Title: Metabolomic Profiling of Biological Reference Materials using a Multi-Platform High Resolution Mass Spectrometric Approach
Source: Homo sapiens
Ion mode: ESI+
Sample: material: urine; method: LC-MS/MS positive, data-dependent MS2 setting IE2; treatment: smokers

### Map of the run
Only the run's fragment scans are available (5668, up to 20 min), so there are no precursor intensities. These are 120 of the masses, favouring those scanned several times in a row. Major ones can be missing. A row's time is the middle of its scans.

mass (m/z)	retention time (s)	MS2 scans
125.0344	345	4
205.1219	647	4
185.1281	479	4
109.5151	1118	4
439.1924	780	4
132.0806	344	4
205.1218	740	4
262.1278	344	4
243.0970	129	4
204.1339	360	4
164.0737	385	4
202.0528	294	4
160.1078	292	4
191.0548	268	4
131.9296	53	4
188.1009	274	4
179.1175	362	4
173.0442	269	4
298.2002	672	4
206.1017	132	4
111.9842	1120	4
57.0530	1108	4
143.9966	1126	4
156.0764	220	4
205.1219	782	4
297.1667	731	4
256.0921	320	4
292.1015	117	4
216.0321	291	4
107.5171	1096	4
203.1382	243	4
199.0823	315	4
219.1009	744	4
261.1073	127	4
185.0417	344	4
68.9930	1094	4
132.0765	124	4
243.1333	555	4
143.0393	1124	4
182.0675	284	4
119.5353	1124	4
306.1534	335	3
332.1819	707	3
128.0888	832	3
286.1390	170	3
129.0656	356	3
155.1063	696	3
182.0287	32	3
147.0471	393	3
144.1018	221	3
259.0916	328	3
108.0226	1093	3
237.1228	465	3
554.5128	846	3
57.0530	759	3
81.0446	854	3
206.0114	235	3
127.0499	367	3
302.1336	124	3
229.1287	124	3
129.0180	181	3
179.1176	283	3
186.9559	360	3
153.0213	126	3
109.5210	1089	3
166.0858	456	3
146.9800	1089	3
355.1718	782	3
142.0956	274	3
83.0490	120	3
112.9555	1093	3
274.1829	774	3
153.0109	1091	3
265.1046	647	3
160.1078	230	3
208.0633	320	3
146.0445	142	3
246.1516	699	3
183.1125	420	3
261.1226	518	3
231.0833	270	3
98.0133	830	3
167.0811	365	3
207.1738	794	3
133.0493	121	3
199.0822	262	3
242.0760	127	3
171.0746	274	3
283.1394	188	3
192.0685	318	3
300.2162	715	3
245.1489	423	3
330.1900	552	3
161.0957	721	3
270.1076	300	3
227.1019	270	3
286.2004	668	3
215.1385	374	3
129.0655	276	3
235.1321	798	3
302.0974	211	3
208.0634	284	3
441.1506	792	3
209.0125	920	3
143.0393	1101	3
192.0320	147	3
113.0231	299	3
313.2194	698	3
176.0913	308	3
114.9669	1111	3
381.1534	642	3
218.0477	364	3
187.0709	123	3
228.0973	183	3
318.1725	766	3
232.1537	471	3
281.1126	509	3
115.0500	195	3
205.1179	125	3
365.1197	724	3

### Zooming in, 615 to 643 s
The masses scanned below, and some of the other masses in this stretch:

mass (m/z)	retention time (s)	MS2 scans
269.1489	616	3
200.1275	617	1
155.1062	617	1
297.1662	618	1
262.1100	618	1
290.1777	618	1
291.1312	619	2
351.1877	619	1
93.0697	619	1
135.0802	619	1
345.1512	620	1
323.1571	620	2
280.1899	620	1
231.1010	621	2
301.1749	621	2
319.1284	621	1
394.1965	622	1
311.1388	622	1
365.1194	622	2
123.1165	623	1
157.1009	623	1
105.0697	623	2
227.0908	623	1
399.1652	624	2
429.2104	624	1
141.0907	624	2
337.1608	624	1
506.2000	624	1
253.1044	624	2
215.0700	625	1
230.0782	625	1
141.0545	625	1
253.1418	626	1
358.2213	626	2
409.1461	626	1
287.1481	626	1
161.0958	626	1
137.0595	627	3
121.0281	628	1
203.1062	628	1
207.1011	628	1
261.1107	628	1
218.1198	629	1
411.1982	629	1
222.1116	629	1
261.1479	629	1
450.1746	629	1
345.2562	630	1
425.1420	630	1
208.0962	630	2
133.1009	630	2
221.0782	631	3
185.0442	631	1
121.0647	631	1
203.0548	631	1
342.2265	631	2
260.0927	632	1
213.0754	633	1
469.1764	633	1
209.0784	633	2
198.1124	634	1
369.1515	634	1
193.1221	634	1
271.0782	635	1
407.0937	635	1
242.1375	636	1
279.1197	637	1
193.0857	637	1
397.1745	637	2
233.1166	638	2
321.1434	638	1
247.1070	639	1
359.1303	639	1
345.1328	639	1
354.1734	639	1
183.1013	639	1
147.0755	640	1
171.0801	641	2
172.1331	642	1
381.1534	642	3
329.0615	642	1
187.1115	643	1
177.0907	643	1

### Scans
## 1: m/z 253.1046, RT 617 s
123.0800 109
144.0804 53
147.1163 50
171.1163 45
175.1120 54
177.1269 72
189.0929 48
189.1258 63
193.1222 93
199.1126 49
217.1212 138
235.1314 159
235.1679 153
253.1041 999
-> Best ion formula, uncertain: C11H18NaO5+. The call may need more than this one scan.

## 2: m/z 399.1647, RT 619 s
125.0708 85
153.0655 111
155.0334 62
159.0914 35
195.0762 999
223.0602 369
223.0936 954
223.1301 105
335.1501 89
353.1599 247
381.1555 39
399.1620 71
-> Best ion formula, uncertain: C19H27O9+. This ion alone may not settle the call. Some main peaks are unassigned, so the spectrum may be mixed.

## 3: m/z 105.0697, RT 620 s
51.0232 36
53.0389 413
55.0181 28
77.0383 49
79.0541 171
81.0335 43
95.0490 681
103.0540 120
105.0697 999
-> Composition C8H9+; not identified further.

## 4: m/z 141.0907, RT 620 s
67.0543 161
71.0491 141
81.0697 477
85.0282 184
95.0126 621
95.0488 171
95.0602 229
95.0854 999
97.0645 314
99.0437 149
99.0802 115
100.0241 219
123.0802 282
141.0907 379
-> Composition C8H13O2+; not identified further. (p = 0.99).
Peak formulas, by exact mass:
- 67.0543 C5H7+ (loss of C3H6O2)
- 71.0491 C4H7O+ (loss of C4H6O)
- 81.0697 C6H9+ (loss of C2H4O2)
- 85.0282 C4H5O2+ (loss of C4H8)
- 95.0488 C6H7O+ (loss of C2H6O)
- 95.0854 C7H11+ (loss of CH2O2)
- 97.0645 C6H9O+ (loss of C2H4O)
- 99.0437 C5H7O2+ (loss of C3H6)
- 99.0802 C6H11O+ (loss of C2H2O)
- 123.0802 C8H11O+ (loss of H2O)
- 141.0907 precursor

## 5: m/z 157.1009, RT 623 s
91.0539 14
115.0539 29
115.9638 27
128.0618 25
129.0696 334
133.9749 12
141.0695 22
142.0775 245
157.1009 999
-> Composition C12H13+; not identified further. (p = 1.00).
Peak formulas, by exact mass:
- 91.0539 C7H7+ (loss of C5H6)
- 115.0539 C9H7+ (loss of C3H6)
- 129.0696 C10H9+ (loss of C2H4)
- 141.0695 C11H9+ (loss of CH4)
- 142.0775 C11H10+•
- 157.1009 precursor

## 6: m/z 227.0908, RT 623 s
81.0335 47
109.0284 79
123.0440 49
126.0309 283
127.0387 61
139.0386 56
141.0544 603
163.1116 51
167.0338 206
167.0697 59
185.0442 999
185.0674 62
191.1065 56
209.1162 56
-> C11H15O5+; most likely C11H14O5 as [M+H]+. No structure assigned. (p = 0.99). Class: Benzene and substituted derivatives.
Peak formulas, by exact mass:
- 81.0335 C5H5O+
- 109.0284 C6H5O2+
- 123.0440 C7H7O2+
- 126.0309 C6H6O3+•
- 127.0387 C6H7O3+
- 139.0386 C7H7O3+ (loss of C4H8O2)
- 141.0544 C7H9O3+ (loss of C4H6O2)
- 167.0338 C8H7O4+ (loss of C3H8O)
- 167.0697 C9H11O3+ (loss of C2H4O2)
- 185.0442 C8H9O5+ (loss of C3H6)

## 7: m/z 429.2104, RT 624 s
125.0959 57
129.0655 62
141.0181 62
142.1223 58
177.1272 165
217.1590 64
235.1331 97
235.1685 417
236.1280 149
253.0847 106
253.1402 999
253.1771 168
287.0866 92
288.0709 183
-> Small ions: 142.1223 C8H16NO+, 141.0181 C6H5O4+, 129.0655 C5H9N2O2+, 125.0959 C8H13O+.

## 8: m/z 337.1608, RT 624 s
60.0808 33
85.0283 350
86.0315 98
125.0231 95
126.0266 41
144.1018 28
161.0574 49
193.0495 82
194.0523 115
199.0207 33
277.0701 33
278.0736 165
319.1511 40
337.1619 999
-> Tentatively CC(=O)N1C2NC3C4NC2N(C(C)=O)C1C(N3C(C)=O)N4C(C)=O (C14H20N6O4, [M+H]+). A better scan would help confirm this. (p = 0.64).
Peak formulas, by exact mass:
- 60.0808 C3H10N+
- 85.0283 C4H5O2+
- 125.0231 C6H5O3+
- 144.1018 C7H14NO2+
- 161.0574 C6H5N6+
- 193.0495 C10H9O4+
- 319.1511 C14H19N6O3+ (loss of H2O)
- 337.1619 precursor
Ranked candidates for C14H20N6O4 [M+H]+:
- CC(=O)N1C2NC3C4NC2N(C(C)=O)C1C(N3C(C)=O)N4C(C)=O, p=64%
- none of these, p=36%

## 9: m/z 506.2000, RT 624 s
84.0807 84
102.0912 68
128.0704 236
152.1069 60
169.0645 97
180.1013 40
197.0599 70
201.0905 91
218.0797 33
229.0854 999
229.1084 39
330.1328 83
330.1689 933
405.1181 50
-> Losses from the precursor: C6H8O6 to 330.1689. Small ions: 152.1069 C9H14NO+, 128.0704 C6H10NO2+, 102.0912 C5H12NO+, 84.0807 C5H10N+. Tentative formulas, best first: C25H32NO10+, score 0.43.

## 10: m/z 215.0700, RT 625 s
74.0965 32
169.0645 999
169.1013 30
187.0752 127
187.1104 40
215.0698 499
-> Composition C13H11O3+; not identified further. (p = 0.99).
Peak formulas, by exact mass:
- 169.0645 C12H9O+ (loss of CH2O2)
- 187.0752 C12H11O2+ (loss of CO)
- 215.0698 precursor

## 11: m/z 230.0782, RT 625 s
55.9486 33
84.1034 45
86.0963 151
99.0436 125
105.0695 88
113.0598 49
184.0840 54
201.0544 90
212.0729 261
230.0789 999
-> Composition C11H13NNaO3+; not identified further. This ion alone may not settle the call.

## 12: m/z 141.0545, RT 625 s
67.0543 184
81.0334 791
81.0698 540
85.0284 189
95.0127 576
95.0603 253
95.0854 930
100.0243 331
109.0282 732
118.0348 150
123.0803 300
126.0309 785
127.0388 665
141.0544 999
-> Composition C7H9O3+; not identified further. (p = 1.00).
Peak formulas, by exact mass:
- 67.0543 C5H7+ (loss of C2H2O3)
- 81.0334 C5H5O+ (loss of C2H4O2)
- 85.0284 C4H5O2+ (loss of C3H4O)
- 95.0127 C5H3O2+ (loss of C2H6O)
- 109.0282 C6H5O2+ (loss of CH4O)
- 126.0309 C6H6O3+•
- 127.0388 C6H7O3+ (loss of CH2)
- 141.0544 precursor

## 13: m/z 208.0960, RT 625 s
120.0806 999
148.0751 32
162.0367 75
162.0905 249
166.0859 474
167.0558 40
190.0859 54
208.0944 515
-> Losses from the precursor: C2H2O to 166.0859, CH2O2 to 162.0905. Tentative formulas, best first: C11H14NO3+, score 0.94. If right, neutral C11H13NO3, [M+H]+. Assuming C11H14NO3+: assigned product ions: 190.0859 C11H12NO2+, 166.0859 C9H12NO2+, 162.0905 C10H12NO+, 120.0806 C8H10N+.

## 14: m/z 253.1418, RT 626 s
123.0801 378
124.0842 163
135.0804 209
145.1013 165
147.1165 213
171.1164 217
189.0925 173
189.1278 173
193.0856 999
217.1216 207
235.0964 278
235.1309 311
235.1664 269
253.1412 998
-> Losses from the precursor: H2O to 235.1309, 2 H2O to 217.1216. Small ions: 147.1165 C11H15+, 145.1013 C11H13+, 135.0804 C9H11O+, 123.0801 C8H11O+.

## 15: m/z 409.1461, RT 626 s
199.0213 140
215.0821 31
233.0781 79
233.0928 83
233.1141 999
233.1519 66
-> C18H26NaO9+; most likely C18H26O9 as [M+Na]+. No structure assigned. (p = 0.91).
Peak formulas, by exact mass:
- 199.0213 C6H8NaO6+
- 233.0781 C11H14NaO4+
- 233.1141 C12H18NaO3+

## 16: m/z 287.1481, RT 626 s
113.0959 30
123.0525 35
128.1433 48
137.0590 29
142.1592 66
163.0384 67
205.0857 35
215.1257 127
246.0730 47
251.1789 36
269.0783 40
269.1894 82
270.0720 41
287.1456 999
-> Small ions: 128.1433 C8H18N+, 113.0959 C7H13O+.

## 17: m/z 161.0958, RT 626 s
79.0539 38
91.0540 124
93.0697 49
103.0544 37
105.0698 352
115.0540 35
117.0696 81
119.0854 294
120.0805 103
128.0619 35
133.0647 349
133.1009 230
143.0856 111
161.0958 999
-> Precursor ion composition C11H13O+; no structure assigned.
Peak formulas, by exact mass:
- 79.0539 C6H7+ (loss of C5H6O)
- 91.0540 C7H7+ (loss of C4H6O)
- 93.0697 C7H9+ (loss of C4H4O)
- 103.0544 C8H7+ (loss of C3H6O)
- 105.0698 C8H9+ (loss of C3H4O)
- 115.0540 C9H7+ (loss of C2H6O)
- 117.0696 C9H9+ (loss of C2H4O)
- 119.0854 C9H11+ (loss of C2H2O)
- 133.0647 C9H9O+ (loss of C2H4)
- 133.1009 C10H13+ (loss of CO)
- 143.0856 C11H11+ (loss of H2O)
- 161.0958 precursor

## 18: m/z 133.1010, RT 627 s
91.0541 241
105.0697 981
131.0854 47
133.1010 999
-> Composition C10H13+; not identified further. (p = 1.00).
Peak formulas, by exact mass:
- 91.0541 C7H7+ (loss of C3H6)
- 105.0697 C8H9+ (loss of C2H4)
- 133.1010 precursor

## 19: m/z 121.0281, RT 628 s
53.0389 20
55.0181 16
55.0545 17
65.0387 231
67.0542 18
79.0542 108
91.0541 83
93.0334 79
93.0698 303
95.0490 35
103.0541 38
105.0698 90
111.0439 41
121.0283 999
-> Composition C7H5O2+; not identified further.

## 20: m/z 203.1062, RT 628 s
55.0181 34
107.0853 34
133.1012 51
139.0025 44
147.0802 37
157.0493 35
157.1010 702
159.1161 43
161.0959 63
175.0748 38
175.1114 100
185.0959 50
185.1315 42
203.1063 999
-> Composition C13H15O2+; not identified further. (p = 0.99).
Peak formulas, by exact mass:
- 55.0181 C3H3O+
- 107.0853 C8H11+ (loss of C5H4O2)
- 133.1012 C10H13+ (loss of C3H2O2)
- 147.0802 C10H11O+ (loss of C3H4O)
- 157.1010 C12H13+ (loss of CH2O2)
- 159.1161 C12H15+ (loss of CO2)
- 161.0959 C11H13O+ (loss of C2H2O)
- 175.0748 C11H11O2+ (loss of C2H4)
- 175.1114 C12H15O+ (loss of CO)
- 185.0959 C13H13O+ (loss of H2O)
- 203.1063 precursor

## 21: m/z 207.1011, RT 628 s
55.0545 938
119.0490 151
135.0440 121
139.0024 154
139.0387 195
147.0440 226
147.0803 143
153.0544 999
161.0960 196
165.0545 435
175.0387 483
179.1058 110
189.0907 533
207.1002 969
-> Composition C12H15O3+; not identified further. (p = 0.99).
Peak formulas, by exact mass:
- 55.0545 C4H7+
- 119.0490 C8H7O+ (loss of C4H8O2)
- 135.0440 C8H7O2+ (loss of C4H8O)
- 139.0387 C7H7O3+ (loss of C5H8)
- 147.0440 C9H7O2+ (loss of C3H8O)
- 147.0803 C10H11O+ (loss of C2H4O2)
- 153.0544 C8H9O3+ (loss of C4H6)
- 161.0960 C11H13O+ (loss of CH2O2)
- 165.0545 C9H9O3+ (loss of C3H6)
- 179.1058 C11H15O2+ (loss of CO)
- 189.0907 C12H13O2+ (loss of H2O)
- 207.1002 precursor

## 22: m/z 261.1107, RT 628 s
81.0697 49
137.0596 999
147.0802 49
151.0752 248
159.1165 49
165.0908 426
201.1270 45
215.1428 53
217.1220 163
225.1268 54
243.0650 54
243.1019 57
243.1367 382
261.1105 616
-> Best ion formula, uncertain: C15H17O4+. (p = 0.67).
Peak formulas, by exact mass:
- 81.0697 C6H9+
- 137.0596 C8H9O2+
- 147.0802 C10H11O+
- 151.0752 C9H11O2+
- 159.1165 C12H15+
- 165.0908 C10H13O2+ (loss of C5H4O2)
- 217.1220 C14H17O2+ (loss of CO2)
- 243.1019 C15H15O3+ (loss of H2O)
- 261.1105 precursor

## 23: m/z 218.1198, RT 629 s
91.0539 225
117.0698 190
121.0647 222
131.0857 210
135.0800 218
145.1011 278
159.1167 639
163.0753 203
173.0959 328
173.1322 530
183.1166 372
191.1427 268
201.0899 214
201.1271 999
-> No annotation.

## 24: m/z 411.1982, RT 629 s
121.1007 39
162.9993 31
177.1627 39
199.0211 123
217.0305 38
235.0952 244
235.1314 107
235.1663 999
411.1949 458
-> C19H32NaO8+; most likely C19H32O8 as [M+Na]+. No structure assigned. (p = 0.94).
Peak formulas, by exact mass:
- 199.0211 C6H8NaO6+
- 235.1663 C13H24NaO2+
- 411.1949 precursor

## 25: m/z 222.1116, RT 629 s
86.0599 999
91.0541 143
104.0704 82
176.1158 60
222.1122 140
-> Likely 4-[(2-phenylacetyl)amino]butanoic acid, O=C(O)CCCNC(=O)Cc1ccccc1 (C12H15NO3, [M+H]+). (p = 0.73).
Peak formulas, by exact mass:
- 86.0599 C4H8NO+
- 91.0541 C7H7+ benzyl/tropylium
- 104.0704 C4H10NO2+ from *NCCCC(=O)O
- 222.1122 precursor
Ranked candidates for C12H15NO3 [M+H]+:
- 4-[(2-phenylacetyl)amino]butanoic acid, O=C(O)CCCNC(=O)Cc1ccccc1, p=73%
- none of these, p=27%

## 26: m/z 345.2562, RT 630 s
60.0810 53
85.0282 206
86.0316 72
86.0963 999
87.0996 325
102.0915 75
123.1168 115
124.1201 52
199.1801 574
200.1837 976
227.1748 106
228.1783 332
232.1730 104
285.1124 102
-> Small ions: 123.1168 C9H15+, 102.0915 C5H12NO+, 86.0963 C5H12N+, 85.0282 C4H5O2+, 60.0810 C3H10N+. Possible markers: 86.0963 (leucine or isoleucine immonium), 85.0282 (the acylcarnitine marker).

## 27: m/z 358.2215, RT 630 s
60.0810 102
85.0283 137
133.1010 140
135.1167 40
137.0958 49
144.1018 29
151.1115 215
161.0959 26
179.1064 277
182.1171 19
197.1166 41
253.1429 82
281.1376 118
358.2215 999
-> Lipid: CAR 11:2;O2 (C18H31NO6, [M+H]+). Only the carbons, unsaturation and extra oxygens of the chain are known.
Peak formulas, by exact mass:
- 60.0810 C3H10N+
- 85.0283 C4H5O2+
- 133.1010 C10H13+
- 135.1167 C10H15+
- 137.0958 C9H13O+
- 144.1018 C7H14NO2+
- 151.1115 C10H15O+
- 161.0959 C11H13O+
- 179.1064 C11H15O2+
- 182.1171 C10H16NO2+
- 197.1166 C11H17O3+
- 253.1429 C14H21O4+
- 281.1376 C15H21O5+
- 358.2215 precursor

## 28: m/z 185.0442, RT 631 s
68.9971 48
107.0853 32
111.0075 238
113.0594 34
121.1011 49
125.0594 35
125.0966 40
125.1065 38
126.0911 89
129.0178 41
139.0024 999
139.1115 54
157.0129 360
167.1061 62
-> C8H9O5+; most likely C8H8O5 as [M+H]+. No structure assigned. (p = 0.72).
Peak formulas, by exact mass:
- 68.9971 C3HO2+
- 111.0075 C5H3O3+ (loss of C3H6O2)
- 129.0178 C5H5O4+ (loss of C3H4O)
- 157.0129 C6H5O5+ (loss of C2H4)

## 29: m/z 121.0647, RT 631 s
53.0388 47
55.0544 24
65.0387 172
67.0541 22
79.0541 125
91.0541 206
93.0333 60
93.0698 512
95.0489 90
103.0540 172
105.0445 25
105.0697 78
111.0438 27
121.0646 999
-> Composition C8H9O+; not identified further. (p = 1.00). Class: Benzene and substituted derivatives. Possibly formed in the source.
Peak formulas, by exact mass:
- 53.0388 C4H5+ (loss of C4H4O)
- 55.0544 C4H7+ (loss of C4H2O)
- 65.0387 C5H5+ (loss of C3H4O)
- 67.0541 C5H7+ (loss of C3H2O)
- 79.0541 C6H7+ (loss of C2H2O)
- 91.0541 C7H7+ (loss of CH2O)
- 93.0333 C6H5O+ (loss of C2H4)
- 93.0698 C7H9+ (loss of CO)
- 95.0489 C6H7O+ (loss of C2H2)
- 103.0540 C8H7+ (loss of H2O)
- 121.0646 precursor

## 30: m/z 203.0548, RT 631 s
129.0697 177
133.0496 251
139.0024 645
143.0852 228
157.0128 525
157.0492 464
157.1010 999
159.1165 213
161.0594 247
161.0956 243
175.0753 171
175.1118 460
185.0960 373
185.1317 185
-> Best ion formula, uncertain: C8H11O6+.

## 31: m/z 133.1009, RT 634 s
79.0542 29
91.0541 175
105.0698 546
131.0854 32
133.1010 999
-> Composition C10H13+; not identified further. Possibly formed in the source. (p = 1.00).
Peak formulas, by exact mass:
- 79.0542 C6H7+ (loss of C4H6)
- 91.0541 C7H7+ (loss of C3H6)
- 105.0698 C8H9+ (loss of C2H4)
- 133.1010 precursor

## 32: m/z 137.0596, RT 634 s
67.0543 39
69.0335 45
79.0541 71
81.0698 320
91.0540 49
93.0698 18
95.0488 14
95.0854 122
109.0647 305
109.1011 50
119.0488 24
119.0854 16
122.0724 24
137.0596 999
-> Composition C8H9O2+; not identified further. (p = 1.00).
Peak formulas, by exact mass:
- 67.0543 C5H7+ (loss of C3H2O2)
- 69.0335 C4H5O+ (loss of C4H4O)
- 79.0541 C6H7+ (loss of C2H2O2)
- 81.0698 C6H9+ (loss of C2O2)
- 91.0540 C7H7+ (loss of CH2O2)
- 93.0698 C7H9+ (loss of CO2)
- 95.0488 C6H7O+ (loss of C2H2O)
- 109.0647 C7H9O+ (loss of CO)
- 119.0488 C8H7O+ (loss of H2O)
- 137.0596 precursor

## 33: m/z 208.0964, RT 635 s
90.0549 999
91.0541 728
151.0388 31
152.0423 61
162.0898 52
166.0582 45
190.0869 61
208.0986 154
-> C11H14NO3+; most likely C11H13NO3 as [M+H]+. No structure assigned. (p = 0.91).
Peak formulas, by exact mass:
- 90.0549 C3H8NO2+
- 91.0541 C7H7+
- 190.0869 C11H12NO2+ (loss of H2O)
- 208.0986 precursor
Ranked candidates for C11H13NO3 [M+H]+:
- phenylacetylalanine, CC(NC(=O)Cc1ccccc1)C(=O)O, p=20%
- none of these, p=80%

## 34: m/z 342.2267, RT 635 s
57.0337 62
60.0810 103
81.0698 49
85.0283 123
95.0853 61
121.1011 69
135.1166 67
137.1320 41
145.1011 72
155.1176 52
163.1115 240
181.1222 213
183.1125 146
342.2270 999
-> Lipid: CAR 11:2;O (C18H31NO5, [M+H]+).
Peak formulas, by exact mass:
- 57.0337 C3H5O+
- 60.0810 C3H10N+
- 81.0698 C6H9+
- 85.0283 C4H5O2+
- 95.0853 C7H11+
- 121.1011 C9H13+
- 135.1166 C10H15+
- 137.1320 C10H17+
- 145.1011 C11H13+
- 163.1115 C11H15O+
- 181.1222 C11H17O2+
- 342.2270 precursor

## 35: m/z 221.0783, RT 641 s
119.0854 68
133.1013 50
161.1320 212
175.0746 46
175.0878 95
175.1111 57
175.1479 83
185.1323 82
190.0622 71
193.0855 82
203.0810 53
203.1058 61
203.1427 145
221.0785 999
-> C10H14NaO4+; most likely C10H14O4 as [M+Na]+. No structure assigned.

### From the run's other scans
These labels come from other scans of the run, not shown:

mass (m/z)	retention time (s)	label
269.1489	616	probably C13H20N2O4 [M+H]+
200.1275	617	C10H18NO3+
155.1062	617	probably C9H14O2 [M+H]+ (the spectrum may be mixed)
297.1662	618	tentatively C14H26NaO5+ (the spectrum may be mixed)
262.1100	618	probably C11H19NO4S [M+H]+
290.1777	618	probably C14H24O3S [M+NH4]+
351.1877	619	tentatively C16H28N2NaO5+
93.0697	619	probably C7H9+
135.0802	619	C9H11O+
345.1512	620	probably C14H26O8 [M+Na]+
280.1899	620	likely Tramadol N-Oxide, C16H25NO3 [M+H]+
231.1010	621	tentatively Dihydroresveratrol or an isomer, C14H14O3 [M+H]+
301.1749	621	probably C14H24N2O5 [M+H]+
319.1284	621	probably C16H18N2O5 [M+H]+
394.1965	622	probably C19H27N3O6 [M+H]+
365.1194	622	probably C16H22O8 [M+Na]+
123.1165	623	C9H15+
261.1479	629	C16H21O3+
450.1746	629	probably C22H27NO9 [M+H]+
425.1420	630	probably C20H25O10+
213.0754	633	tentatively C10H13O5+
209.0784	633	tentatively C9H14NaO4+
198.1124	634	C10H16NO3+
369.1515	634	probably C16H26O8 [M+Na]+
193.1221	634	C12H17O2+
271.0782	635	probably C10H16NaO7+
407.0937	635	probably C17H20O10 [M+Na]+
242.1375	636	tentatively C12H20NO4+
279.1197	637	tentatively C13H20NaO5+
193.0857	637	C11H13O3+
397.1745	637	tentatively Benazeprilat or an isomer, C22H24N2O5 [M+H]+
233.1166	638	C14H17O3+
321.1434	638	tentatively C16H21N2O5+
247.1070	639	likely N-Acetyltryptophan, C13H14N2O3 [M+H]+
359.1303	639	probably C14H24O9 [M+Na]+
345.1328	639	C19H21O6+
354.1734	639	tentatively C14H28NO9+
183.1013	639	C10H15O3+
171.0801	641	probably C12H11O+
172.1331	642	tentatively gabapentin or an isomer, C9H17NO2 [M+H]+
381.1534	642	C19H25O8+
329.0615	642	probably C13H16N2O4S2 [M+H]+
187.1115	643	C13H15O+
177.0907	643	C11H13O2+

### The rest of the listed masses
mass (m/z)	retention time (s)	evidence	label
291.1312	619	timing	probably [M+Na]+ of the molecule that gives 269.1489 (C13H20N2O4)
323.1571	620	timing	probably [M+Na]+ of the molecule that gives 301.1749 (C14H24N2O5)
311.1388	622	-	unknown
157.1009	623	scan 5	C12H13+
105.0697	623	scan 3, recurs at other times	probably C8H9+ (perhaps background, or a peak's tail)
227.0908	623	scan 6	probably C11H14O5 [M+H]+
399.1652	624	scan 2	tentatively C19H27O9+ (the spectrum may be mixed)
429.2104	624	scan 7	unknown
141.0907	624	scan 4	C8H13O2+
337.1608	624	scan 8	tentatively CC(=O)N1C2NC3C4NC2N(C(C)=O)C1C(N3C(C)=O)N4C(C)=O, C14H20N6O4 [M+H]+
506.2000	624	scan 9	unknown
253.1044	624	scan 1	tentatively C11H18NaO5+
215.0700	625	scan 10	C13H11O3+
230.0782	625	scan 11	probably C11H13NNaO3+
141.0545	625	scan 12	C7H9O3+
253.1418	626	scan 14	unknown
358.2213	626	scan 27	CAR 11:2;O2, C18H31NO6 [M+H]+
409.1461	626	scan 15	probably C18H26O9 [M+Na]+
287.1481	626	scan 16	unknown
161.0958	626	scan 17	C11H13O+
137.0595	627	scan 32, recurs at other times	C8H9O2+ (perhaps background, or a peak's tail)
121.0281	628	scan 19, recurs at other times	probably C7H5O2+ (perhaps background, or a peak's tail)
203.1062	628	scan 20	C13H15O2+
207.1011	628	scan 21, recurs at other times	C12H15O3+ (perhaps background, or a peak's tail)
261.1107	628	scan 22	tentatively C15H17O4+
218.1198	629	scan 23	unknown
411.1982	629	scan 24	probably C19H32O8 [M+Na]+
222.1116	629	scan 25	likely 4-[(2-phenylacetyl)amino]butanoic acid, C12H15NO3 [M+H]+
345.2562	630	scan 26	unknown
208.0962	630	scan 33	probably C11H13NO3 [M+H]+
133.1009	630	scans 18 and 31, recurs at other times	C10H13+ (perhaps background, or a peak's tail)
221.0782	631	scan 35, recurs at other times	probably C10H14O4 [M+Na]+ (perhaps background, or a peak's tail)
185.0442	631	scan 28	probably C8H8O5 [M+H]+
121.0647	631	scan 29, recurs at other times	C8H9O+ (perhaps background, or a peak's tail)
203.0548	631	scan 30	tentatively C8H11O6+
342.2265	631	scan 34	CAR 11:2;O, C18H31NO5 [M+H]+
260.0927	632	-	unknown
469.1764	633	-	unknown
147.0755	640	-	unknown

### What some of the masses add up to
- At 616 s, 2 masses probably come from one molecule, C13H20N2O4: 269.1489 [M+H]+ and 291.1312 [M+Na]+.
- At 621 s, 2 masses probably come from one molecule, C14H24N2O5: 301.1749 [M+H]+ and 323.1571 [M+Na]+.